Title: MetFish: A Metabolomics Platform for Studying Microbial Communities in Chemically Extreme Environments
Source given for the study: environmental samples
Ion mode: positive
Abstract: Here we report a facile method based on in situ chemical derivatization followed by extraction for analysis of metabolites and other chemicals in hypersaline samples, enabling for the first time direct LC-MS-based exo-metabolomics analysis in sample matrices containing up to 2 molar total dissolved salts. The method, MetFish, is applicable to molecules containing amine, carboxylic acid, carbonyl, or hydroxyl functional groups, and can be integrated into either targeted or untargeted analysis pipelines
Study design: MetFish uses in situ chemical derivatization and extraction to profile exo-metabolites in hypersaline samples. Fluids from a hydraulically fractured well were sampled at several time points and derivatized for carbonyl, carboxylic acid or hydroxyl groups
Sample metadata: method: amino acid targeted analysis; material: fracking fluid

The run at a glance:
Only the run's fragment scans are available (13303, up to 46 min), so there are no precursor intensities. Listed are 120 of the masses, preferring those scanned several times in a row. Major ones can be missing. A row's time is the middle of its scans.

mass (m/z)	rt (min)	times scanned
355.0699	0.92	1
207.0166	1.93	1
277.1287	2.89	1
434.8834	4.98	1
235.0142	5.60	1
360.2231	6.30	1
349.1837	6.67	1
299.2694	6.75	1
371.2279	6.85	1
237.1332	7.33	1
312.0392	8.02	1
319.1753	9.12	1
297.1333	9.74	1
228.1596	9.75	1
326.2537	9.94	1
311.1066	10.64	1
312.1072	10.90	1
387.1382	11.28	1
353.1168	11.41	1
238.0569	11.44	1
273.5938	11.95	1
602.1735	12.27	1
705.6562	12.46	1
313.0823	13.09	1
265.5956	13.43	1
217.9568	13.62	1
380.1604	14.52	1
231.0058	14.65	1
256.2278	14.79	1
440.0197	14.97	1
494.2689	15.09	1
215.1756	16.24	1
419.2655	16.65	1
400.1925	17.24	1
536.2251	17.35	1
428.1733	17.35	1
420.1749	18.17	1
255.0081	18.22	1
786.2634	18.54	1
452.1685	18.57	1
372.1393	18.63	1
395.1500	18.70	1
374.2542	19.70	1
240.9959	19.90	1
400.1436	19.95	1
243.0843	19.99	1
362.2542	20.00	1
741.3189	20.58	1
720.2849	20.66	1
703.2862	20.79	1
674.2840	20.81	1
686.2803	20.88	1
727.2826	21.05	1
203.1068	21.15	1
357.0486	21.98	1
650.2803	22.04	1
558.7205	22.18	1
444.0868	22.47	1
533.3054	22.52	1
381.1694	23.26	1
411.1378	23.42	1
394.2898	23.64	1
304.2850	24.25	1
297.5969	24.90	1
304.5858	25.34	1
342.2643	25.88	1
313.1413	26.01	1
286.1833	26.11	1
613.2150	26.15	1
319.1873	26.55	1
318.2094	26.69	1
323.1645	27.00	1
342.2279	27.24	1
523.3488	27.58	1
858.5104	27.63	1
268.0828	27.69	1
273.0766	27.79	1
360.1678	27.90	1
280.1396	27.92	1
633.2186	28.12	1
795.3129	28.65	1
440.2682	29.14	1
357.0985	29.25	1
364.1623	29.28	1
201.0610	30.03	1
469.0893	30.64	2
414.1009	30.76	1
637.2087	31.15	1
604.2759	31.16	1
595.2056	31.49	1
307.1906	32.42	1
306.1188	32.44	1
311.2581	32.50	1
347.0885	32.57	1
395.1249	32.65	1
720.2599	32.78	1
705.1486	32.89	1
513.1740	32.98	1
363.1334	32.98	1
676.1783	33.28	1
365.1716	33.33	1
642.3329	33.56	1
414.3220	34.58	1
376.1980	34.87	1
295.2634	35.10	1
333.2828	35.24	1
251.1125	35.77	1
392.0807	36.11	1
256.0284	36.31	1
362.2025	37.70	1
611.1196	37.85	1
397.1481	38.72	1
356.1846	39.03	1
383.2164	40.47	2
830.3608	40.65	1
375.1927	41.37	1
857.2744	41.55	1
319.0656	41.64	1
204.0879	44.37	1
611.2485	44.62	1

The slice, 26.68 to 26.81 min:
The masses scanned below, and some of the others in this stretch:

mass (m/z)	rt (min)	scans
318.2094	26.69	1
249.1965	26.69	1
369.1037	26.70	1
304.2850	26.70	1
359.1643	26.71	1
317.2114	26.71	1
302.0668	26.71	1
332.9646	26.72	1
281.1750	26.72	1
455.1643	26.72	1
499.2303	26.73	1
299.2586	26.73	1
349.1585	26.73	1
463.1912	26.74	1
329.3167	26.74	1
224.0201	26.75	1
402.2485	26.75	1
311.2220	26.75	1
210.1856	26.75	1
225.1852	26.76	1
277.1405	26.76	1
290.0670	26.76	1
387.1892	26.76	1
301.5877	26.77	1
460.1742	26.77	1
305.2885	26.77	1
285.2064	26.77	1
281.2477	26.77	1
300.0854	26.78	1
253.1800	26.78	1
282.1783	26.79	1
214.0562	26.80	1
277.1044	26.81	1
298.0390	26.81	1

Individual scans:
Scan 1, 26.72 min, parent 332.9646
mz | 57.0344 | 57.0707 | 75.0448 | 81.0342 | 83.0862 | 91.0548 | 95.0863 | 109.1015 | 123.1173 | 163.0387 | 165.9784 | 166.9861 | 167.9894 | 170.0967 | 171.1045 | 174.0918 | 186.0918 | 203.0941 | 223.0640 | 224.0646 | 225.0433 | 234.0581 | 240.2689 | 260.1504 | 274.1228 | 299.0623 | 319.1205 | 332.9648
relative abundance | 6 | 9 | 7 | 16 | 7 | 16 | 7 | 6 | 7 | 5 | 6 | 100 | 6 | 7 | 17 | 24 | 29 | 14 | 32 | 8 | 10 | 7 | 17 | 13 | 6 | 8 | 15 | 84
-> The ion at 166.9861 would be the monomer if this is a proton-bound dimer. Fragments with one fitting formula: 123.1173 C9H15+, 109.1015 C8H13+, 95.0863 C7H11+, 91.0548 C7H7+, 83.0862 C6H11+, 81.0342 C5H5O+, 75.0448 C3H7O2+, 57.0707 C4H9+, 57.0344 C3H5O+. Often a marker: 91.0548 (benzyl or tropylium); isomers are possible.

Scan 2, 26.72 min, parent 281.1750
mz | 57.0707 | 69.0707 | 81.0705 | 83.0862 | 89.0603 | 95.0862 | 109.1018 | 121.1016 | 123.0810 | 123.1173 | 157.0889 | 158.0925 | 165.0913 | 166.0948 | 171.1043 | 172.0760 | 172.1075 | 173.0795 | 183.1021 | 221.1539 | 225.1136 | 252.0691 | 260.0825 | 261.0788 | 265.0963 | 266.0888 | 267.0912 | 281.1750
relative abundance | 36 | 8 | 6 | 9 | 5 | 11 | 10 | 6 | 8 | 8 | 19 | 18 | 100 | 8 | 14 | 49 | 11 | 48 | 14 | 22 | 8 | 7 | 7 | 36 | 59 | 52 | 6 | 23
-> Tentative composition C16H25O4+.

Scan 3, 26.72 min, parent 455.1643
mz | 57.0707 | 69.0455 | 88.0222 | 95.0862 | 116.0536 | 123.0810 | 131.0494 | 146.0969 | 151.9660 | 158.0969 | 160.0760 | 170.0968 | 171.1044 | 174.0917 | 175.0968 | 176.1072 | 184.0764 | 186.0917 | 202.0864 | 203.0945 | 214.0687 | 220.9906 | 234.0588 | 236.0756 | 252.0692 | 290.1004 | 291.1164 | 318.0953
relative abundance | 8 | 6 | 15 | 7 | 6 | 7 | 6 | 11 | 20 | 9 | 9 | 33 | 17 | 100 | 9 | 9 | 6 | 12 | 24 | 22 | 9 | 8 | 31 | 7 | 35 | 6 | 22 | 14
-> Tentative composition C24H27N2O5S+. This ion alone may not settle the call.
Assigned peaks:
- m/z 318.0953 C20H16NOS+
- m/z 290.1004 C19H16NS+
- m/z 252.0692 C12H14NO3S+
- m/z 236.0756 C12H14NO2S+
- m/z 234.0588 C12H12NO2S+
- m/z 214.0687 C13H12NS+
- m/z 203.0945 C12H13NO2+•
- m/z 202.0864 C12H12NO2+
- m/z 186.0917 C12H12NO+
- m/z 184.0764 C12H10NO+
- m/z 176.1072 C11H14NO+
- m/z 160.0760 C10H10NO+
- m/z 158.0969 C11H12N+
- m/z 151.9660 C2H2NO5S+
- m/z 146.0969 C10H12N+
- m/z 131.0494 C9H7O+
- m/z 123.0810 C8H11O+
- m/z 116.0536 C5H10NS+
- m/z 95.0862 C7H11+
- m/z 88.0222 C3H6NS+
- m/z 69.0455 C3H5N2+
- m/z 57.0707 C4H9+

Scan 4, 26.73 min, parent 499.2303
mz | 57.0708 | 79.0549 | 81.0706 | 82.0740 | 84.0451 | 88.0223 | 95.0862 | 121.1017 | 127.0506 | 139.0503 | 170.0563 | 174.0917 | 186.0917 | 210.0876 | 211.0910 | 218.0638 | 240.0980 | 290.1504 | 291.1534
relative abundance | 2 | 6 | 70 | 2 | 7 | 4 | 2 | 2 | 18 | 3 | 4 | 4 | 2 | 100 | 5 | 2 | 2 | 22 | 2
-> Fragments with one fitting formula: 127.0506 C5H7N2O2+, 84.0451 C4H6NO+, 81.0706 C6H9+, 79.0549 C6H7+.

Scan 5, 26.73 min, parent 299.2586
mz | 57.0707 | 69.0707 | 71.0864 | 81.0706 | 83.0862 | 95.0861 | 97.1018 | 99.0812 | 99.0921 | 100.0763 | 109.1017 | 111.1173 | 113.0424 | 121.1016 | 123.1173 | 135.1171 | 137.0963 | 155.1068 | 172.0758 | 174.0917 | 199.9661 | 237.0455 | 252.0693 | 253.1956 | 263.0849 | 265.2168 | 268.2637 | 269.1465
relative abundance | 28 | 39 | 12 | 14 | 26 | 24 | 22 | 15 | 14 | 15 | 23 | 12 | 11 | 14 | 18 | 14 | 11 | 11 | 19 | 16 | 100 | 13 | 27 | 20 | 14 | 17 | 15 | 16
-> Composition C18H35O3+; not identified further.
Assigned peaks:
- m/z 265.2168 C17H29O2+
- m/z 155.1068 C9H15O2+
- m/z 137.0963 C9H13O+
- m/z 135.1171 C10H15+
- m/z 123.1173 C9H15+
- m/z 121.1016 C9H13+
- m/z 111.1173 C8H15+
- m/z 109.1017 C8H13+
- m/z 99.0812 C6H11O+
- m/z 97.1018 C7H13+
- m/z 95.0861 C7H11+
- m/z 83.0862 C6H11+
- m/z 81.0706 C6H9+
- m/z 71.0864 C5H11+
- m/z 69.0707 C5H9+
- m/z 57.0707 C4H9+

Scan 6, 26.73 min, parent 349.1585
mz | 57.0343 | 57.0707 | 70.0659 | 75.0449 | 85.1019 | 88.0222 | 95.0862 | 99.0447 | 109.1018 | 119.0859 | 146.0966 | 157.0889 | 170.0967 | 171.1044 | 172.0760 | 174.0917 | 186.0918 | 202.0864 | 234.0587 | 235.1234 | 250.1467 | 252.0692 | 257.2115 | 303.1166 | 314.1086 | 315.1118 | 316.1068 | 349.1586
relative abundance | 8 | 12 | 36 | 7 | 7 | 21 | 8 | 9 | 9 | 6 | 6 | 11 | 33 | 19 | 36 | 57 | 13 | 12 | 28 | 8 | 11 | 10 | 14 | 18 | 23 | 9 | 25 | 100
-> Likely formula C18H24N2O3S ([M+H]+, ion C18H25N2O3S+).
Assigned peaks:
- m/z 349.1586 precursor
- m/z 303.1166 C16H19N2O2S+ loss of C2H6O
- m/z 252.0692 C12H14NO3S+ loss of C6H11N
- m/z 250.1467 C17H18N2+•
- m/z 235.1234 C16H15N2+
- m/z 234.0587 C12H12NO2S+
- m/z 202.0864 C12H12NO2+
- m/z 186.0918 C12H12NO+
- m/z 172.0760 C11H10NO+
- m/z 157.0889 C11H11N+•
- m/z 146.0966 C10H12N+
- m/z 119.0859 C9H11+
- m/z 109.1018 C8H13+
- m/z 99.0447 C5H7O2+
- m/z 95.0862 C7H11+
- m/z 88.0222 C3H6NS+
- m/z 85.1019 C6H13+
- m/z 75.0449 C3H7O2+
- m/z 70.0659 C4H8N+
- m/z 57.0707 C4H9+
- m/z 57.0343 C3H5O+

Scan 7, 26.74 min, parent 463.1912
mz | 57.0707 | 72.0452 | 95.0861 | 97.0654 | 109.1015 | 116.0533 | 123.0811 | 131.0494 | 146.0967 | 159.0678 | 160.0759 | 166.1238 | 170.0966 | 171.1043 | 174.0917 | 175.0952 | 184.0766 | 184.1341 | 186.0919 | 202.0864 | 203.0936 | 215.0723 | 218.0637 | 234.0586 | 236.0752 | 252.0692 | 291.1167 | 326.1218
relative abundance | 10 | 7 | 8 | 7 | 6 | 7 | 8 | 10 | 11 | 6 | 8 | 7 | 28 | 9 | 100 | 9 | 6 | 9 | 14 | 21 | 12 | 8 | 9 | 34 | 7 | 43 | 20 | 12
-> Fragments with one fitting formula: 166.1238 C10H16NO+, 146.0967 C10H12N+, 123.0811 C8H11O+, 109.1015 C8H13+, 97.0654 C6H9O+, 95.0861 C7H11+, 72.0452 C3H6NO+, 57.0707 C4H9+.

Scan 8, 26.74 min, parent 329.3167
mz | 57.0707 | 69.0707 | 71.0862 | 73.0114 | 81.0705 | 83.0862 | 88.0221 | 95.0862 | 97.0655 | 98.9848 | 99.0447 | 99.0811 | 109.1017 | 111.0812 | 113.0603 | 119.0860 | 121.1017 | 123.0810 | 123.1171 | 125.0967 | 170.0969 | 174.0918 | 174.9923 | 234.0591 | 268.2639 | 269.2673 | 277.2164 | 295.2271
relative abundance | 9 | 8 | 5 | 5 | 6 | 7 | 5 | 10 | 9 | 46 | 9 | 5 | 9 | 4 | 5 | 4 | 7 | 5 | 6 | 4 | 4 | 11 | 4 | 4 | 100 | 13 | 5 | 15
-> Tentative composition C19H41N2O2+.
Assigned peaks:
- m/z 268.2639 C17H34NO+ loss of C2H7NO
- m/z 123.1171 C9H15+
- m/z 123.0810 C8H11O+
- m/z 121.1017 C9H13+
- m/z 113.0603 C6H9O2+
- m/z 111.0812 C7H11O+
- m/z 109.1017 C8H13+
- m/z 99.0811 C6H11O+
- m/z 99.0447 C5H7O2+
- m/z 97.0655 C6H9O+
- m/z 95.0862 C7H11+
- m/z 83.0862 C6H11+
- m/z 81.0705 C6H9+
- m/z 71.0862 C5H11+
- m/z 69.0707 C5H9+
- m/z 57.0707 C4H9+
Chance of each structure for C19H41N2O2 [M]+:
- CCCCCCCCCCCCCC(=O)NCCC[N+](C)(C)O (in silico): 0.20
- none of these: 0.80

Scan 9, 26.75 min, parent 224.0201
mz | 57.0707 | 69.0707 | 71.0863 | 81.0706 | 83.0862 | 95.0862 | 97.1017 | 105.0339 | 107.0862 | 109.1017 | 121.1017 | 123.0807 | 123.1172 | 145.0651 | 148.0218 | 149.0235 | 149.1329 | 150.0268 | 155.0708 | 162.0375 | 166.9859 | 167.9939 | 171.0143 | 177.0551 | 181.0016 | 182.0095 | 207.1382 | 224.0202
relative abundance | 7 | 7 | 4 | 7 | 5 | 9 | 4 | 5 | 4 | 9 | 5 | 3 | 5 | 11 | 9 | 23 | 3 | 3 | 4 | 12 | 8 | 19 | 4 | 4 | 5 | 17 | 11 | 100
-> Tentative composition C10H10NOS2+. The call may need more than this one scan.

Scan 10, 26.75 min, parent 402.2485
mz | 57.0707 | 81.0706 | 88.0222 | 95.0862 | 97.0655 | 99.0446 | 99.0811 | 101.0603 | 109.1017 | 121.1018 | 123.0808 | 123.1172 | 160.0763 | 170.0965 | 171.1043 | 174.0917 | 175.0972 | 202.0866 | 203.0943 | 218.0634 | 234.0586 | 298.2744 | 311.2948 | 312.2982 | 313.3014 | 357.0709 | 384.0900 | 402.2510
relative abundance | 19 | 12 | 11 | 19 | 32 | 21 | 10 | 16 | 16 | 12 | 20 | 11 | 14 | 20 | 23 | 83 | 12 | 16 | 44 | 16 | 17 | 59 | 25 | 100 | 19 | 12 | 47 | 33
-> Tentative composition C20H36NO7+. The call may need more than this one scan.
Assigned peaks:
- m/z 402.2510 precursor
- m/z 203.0943 C12H13NO2+•
- m/z 202.0866 C12H12NO2+
- m/z 160.0763 C10H10NO+
- m/z 123.1172 C9H15+
- m/z 123.0808 C8H11O+
- m/z 121.1018 C9H13+
- m/z 109.1017 C8H13+
- m/z 101.0603 C5H9O2+
- m/z 99.0811 C6H11O+
- m/z 99.0446 C5H7O2+
- m/z 97.0655 C6H9O+
- m/z 95.0862 C7H11+
- m/z 81.0706 C6H9+
- m/z 57.0707 C4H9+

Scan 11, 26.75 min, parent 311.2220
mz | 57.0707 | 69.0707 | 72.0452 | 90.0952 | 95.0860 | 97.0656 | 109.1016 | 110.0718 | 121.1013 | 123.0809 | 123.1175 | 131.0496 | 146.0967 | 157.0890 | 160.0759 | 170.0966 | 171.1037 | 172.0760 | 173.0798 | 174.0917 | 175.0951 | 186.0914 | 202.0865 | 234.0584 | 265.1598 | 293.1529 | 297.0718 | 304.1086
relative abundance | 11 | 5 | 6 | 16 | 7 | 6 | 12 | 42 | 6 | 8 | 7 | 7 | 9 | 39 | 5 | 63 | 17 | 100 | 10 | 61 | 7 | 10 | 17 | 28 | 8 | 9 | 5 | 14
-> Tentative composition C18H31O4+. The call may need more than this one scan. Some main peaks are unassigned, so the spectrum may be mixed.

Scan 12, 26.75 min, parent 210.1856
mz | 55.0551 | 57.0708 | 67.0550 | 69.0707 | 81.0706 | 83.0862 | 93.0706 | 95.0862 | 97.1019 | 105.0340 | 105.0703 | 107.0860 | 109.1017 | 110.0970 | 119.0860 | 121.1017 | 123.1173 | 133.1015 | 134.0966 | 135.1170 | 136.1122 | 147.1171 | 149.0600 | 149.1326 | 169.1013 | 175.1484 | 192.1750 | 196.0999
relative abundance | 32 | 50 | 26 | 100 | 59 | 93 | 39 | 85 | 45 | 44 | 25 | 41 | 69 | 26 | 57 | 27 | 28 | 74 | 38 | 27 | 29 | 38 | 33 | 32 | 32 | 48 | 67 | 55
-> Composition C13H24NO+; not identified further.
Assigned peaks:
- m/z 192.1750 C13H22N+ loss of H2O
- m/z 175.1484 C13H19+ loss of H2O + NH3
- m/z 149.1326 C11H17+ loss of C2H7NO
- m/z 147.1171 C11H15+
- m/z 135.1170 C10H15+ loss of C3H9NO
- m/z 133.1015 C10H13+
- m/z 123.1173 C9H15+ loss of C4H9NO
- m/z 121.1017 C9H13+ loss of C4H11NO
- m/z 109.1017 C8H13+
- m/z 107.0860 C8H11+
- m/z 105.0703 C8H9+
- m/z 97.1019 C7H13+
- m/z 95.0862 C7H11+
- m/z 93.0706 C7H9+
- m/z 83.0862 C6H11+
- m/z 81.0706 C6H9+
- m/z 69.0707 C5H9+
- m/z 67.0550 C5H7+
- m/z 57.0708 C4H9+
- m/z 55.0551 C4H7+

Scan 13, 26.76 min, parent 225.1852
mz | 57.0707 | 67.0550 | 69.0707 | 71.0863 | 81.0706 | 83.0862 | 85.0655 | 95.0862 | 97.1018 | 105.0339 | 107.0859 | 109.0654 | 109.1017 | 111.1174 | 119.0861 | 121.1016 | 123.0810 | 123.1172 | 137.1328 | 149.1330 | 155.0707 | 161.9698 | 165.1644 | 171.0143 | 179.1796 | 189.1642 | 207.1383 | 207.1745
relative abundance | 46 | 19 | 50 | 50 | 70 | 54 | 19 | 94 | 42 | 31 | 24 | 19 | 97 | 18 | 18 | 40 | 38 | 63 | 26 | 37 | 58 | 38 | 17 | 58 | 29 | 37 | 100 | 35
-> Composition C14H25O2+; not identified further.
Assigned peaks:
- m/z 207.1745 C14H23O+ loss of H2O
- m/z 189.1642 C14H21+ loss of 2 H2O
- m/z 179.1796 C13H23+ loss of CH2O2
- m/z 165.1644 C12H21+ loss of C2H4O2
- m/z 149.1330 C11H17+ loss of C3H8O2
- m/z 137.1328 C10H17+ loss of C4H8O2
- m/z 123.1172 C9H15+
- m/z 123.0810 C8H11O+
- m/z 121.1016 C9H13+
- m/z 119.0861 C9H11+
- m/z 111.1174 C8H15+
- m/z 109.1017 C8H13+
- m/z 109.0654 C7H9O+
- m/z 107.0859 C8H11+
- m/z 97.1018 C7H13+
- m/z 95.0862 C7H11+
- m/z 85.0655 C5H9O+
- m/z 83.0862 C6H11+
- m/z 81.0706 C6H9+
- m/z 71.0863 C5H11+
- m/z 69.0707 C5H9+
- m/z 67.0550 C5H7+
- m/z 57.0707 C4H9+

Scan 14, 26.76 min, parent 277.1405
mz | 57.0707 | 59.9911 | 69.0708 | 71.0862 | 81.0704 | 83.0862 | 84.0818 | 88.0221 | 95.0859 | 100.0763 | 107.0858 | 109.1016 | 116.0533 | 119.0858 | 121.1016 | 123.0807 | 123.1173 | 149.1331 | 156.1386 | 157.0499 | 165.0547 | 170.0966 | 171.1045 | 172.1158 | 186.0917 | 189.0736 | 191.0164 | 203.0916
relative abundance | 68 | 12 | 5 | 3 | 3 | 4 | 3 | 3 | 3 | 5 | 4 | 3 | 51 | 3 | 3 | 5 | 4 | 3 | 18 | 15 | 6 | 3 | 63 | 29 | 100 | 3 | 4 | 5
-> Tentative composition C12H25N2OS2+. This scan alone may not settle the call.

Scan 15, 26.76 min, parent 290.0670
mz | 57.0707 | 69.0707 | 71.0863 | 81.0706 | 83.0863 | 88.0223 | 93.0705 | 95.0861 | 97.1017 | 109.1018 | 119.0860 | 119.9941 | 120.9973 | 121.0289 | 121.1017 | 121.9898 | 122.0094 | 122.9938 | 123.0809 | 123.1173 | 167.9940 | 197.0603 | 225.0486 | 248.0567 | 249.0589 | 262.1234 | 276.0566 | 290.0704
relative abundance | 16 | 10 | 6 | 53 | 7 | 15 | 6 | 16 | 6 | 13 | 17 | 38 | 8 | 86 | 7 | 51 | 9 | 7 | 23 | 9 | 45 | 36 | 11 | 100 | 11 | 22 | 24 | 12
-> Formula candidates: C14H12NO6+ 0.33. Precursor loses C2H2O to 248.0567. Fragments with one fitting formula: 93.0705 C7H9+, 83.0863 C6H11+, 81.0706 C6H9+, 71.0863 C5H11+, 69.0707 C5H9+, 57.0707 C4H9+.

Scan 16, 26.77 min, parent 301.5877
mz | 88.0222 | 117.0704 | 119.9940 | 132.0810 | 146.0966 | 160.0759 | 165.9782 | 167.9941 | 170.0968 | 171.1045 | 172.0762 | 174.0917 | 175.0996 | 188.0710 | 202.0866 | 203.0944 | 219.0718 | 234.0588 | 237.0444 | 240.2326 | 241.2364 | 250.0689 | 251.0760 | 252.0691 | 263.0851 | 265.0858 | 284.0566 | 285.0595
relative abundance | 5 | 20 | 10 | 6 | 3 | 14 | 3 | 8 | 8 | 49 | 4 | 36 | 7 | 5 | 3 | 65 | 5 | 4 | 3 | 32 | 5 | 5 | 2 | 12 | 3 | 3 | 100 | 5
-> No confident match or formula.

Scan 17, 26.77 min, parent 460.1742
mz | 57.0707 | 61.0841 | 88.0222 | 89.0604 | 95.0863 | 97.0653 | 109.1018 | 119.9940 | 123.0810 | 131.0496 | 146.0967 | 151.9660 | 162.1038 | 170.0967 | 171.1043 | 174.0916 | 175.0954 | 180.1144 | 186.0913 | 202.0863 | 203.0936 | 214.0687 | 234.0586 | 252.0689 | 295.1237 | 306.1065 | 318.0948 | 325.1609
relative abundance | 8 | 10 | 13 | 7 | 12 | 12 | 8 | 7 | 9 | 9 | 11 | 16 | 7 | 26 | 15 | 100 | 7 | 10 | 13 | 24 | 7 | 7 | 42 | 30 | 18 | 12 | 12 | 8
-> Fragments with one fitting formula: 146.0967 C10H12N+, 123.0810 C8H11O+, 109.1018 C8H13+, 97.0653 C6H9O+, 95.0863 C7H11+, 89.0604 C4H9O2+, 57.0707 C4H9+.

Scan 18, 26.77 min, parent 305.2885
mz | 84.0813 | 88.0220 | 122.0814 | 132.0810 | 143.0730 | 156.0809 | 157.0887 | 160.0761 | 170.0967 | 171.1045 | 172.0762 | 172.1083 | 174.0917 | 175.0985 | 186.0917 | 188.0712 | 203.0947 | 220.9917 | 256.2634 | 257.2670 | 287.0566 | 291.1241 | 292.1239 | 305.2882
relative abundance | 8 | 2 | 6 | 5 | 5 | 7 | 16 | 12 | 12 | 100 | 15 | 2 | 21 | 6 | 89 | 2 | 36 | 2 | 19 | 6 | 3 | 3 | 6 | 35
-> Fragments with one fitting formula: 84.0813 C5H10N+.

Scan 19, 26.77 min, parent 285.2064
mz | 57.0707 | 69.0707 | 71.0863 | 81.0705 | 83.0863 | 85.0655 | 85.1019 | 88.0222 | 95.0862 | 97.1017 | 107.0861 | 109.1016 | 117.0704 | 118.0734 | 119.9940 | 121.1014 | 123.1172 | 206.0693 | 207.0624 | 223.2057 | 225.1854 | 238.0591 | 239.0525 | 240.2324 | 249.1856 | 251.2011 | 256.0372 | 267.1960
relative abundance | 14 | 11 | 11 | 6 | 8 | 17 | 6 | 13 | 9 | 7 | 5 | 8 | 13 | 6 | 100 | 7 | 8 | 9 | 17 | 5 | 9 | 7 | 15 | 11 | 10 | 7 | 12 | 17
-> Likely formula C16H28O4 ([M+H]+, ion C16H29O4+).

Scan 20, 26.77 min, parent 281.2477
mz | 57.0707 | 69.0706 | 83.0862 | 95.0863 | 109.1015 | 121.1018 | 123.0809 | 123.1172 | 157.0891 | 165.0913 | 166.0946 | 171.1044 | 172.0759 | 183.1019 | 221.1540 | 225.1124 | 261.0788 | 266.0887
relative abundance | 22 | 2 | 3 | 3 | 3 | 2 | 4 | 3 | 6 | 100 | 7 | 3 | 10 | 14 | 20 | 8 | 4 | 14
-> Tentative composition C18H33O2+. Some main peaks are unassigned, so the spectrum may be mixed.

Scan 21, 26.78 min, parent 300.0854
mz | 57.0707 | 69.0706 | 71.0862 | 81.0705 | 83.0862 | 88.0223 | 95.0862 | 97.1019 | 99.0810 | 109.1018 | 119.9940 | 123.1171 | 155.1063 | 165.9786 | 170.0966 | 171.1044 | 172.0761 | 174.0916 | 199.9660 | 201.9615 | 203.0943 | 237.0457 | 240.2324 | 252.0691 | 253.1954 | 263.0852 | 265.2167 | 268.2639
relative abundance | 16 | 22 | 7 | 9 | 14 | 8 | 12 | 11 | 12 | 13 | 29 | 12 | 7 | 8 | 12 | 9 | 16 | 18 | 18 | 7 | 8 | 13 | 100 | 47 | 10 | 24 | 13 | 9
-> Fragments with one fitting formula: 109.1018 C8H13+, 99.0810 C6H11O+, 97.1019 C7H13+, 95.0862 C7H11+, 83.0862 C6H11+, 81.0705 C6H9+, 71.0862 C5H11+, 69.0706 C5H9+, 57.0707 C4H9+.

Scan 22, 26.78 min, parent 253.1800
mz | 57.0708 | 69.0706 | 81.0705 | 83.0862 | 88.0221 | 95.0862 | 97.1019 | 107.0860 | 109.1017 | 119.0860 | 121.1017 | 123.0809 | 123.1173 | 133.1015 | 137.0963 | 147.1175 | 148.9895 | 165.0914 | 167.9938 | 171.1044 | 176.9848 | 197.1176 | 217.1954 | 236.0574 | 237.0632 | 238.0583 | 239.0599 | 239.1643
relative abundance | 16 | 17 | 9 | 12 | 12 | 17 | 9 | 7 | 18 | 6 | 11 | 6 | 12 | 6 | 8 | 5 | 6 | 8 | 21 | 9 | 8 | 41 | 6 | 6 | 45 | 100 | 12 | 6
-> Likely formula C15H24O3 ([M+H]+, ion C15H25O3+).

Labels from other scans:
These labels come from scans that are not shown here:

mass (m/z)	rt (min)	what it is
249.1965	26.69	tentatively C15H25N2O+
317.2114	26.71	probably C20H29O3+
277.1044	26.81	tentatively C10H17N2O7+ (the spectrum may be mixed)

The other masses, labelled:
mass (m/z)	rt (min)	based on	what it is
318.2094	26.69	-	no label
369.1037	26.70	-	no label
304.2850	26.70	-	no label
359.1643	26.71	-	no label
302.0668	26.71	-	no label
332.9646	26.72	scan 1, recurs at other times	no label (perhaps background, or a peak's tail)
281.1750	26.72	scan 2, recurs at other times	tentatively C16H25O4+ (perhaps background, or a peak's tail)
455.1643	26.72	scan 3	tentatively C24H27N2O5S+
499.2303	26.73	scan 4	no label
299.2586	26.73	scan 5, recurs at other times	C18H35O3+ (perhaps background, or a peak's tail)
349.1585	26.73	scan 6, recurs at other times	probably C18H24N2O3S [M+H]+ (perhaps background, or a peak's tail)
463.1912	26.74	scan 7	no label
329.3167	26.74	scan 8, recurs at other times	tentatively C19H41N2O2+ (perhaps background, or a peak's tail)
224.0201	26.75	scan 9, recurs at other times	tentatively C10H10NOS2+ (perhaps background, or a peak's tail)
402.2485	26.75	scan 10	tentatively C20H36NO7+
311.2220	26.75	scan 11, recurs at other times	tentatively C18H31O4+ (the spectrum may be mixed) (perhaps background, or a peak's tail)
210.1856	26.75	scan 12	C13H24NO+
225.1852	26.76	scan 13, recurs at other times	C14H25O2+ (perhaps background, or a peak's tail)
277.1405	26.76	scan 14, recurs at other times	tentatively C12H25N2OS2+ (perhaps background, or a peak's tail)
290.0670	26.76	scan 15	no label
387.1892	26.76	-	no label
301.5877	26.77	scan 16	no label
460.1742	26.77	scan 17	no label
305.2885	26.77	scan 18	no label
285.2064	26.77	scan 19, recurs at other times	probably C16H28O4 [M+H]+ (perhaps background, or a peak's tail)
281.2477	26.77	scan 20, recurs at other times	tentatively C18H33O2+ (the spectrum may be mixed) (perhaps background, or a peak's tail)
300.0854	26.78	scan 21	no label
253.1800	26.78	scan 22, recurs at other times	probably C15H24O3 [M+H]+ (perhaps background, or a peak's tail)
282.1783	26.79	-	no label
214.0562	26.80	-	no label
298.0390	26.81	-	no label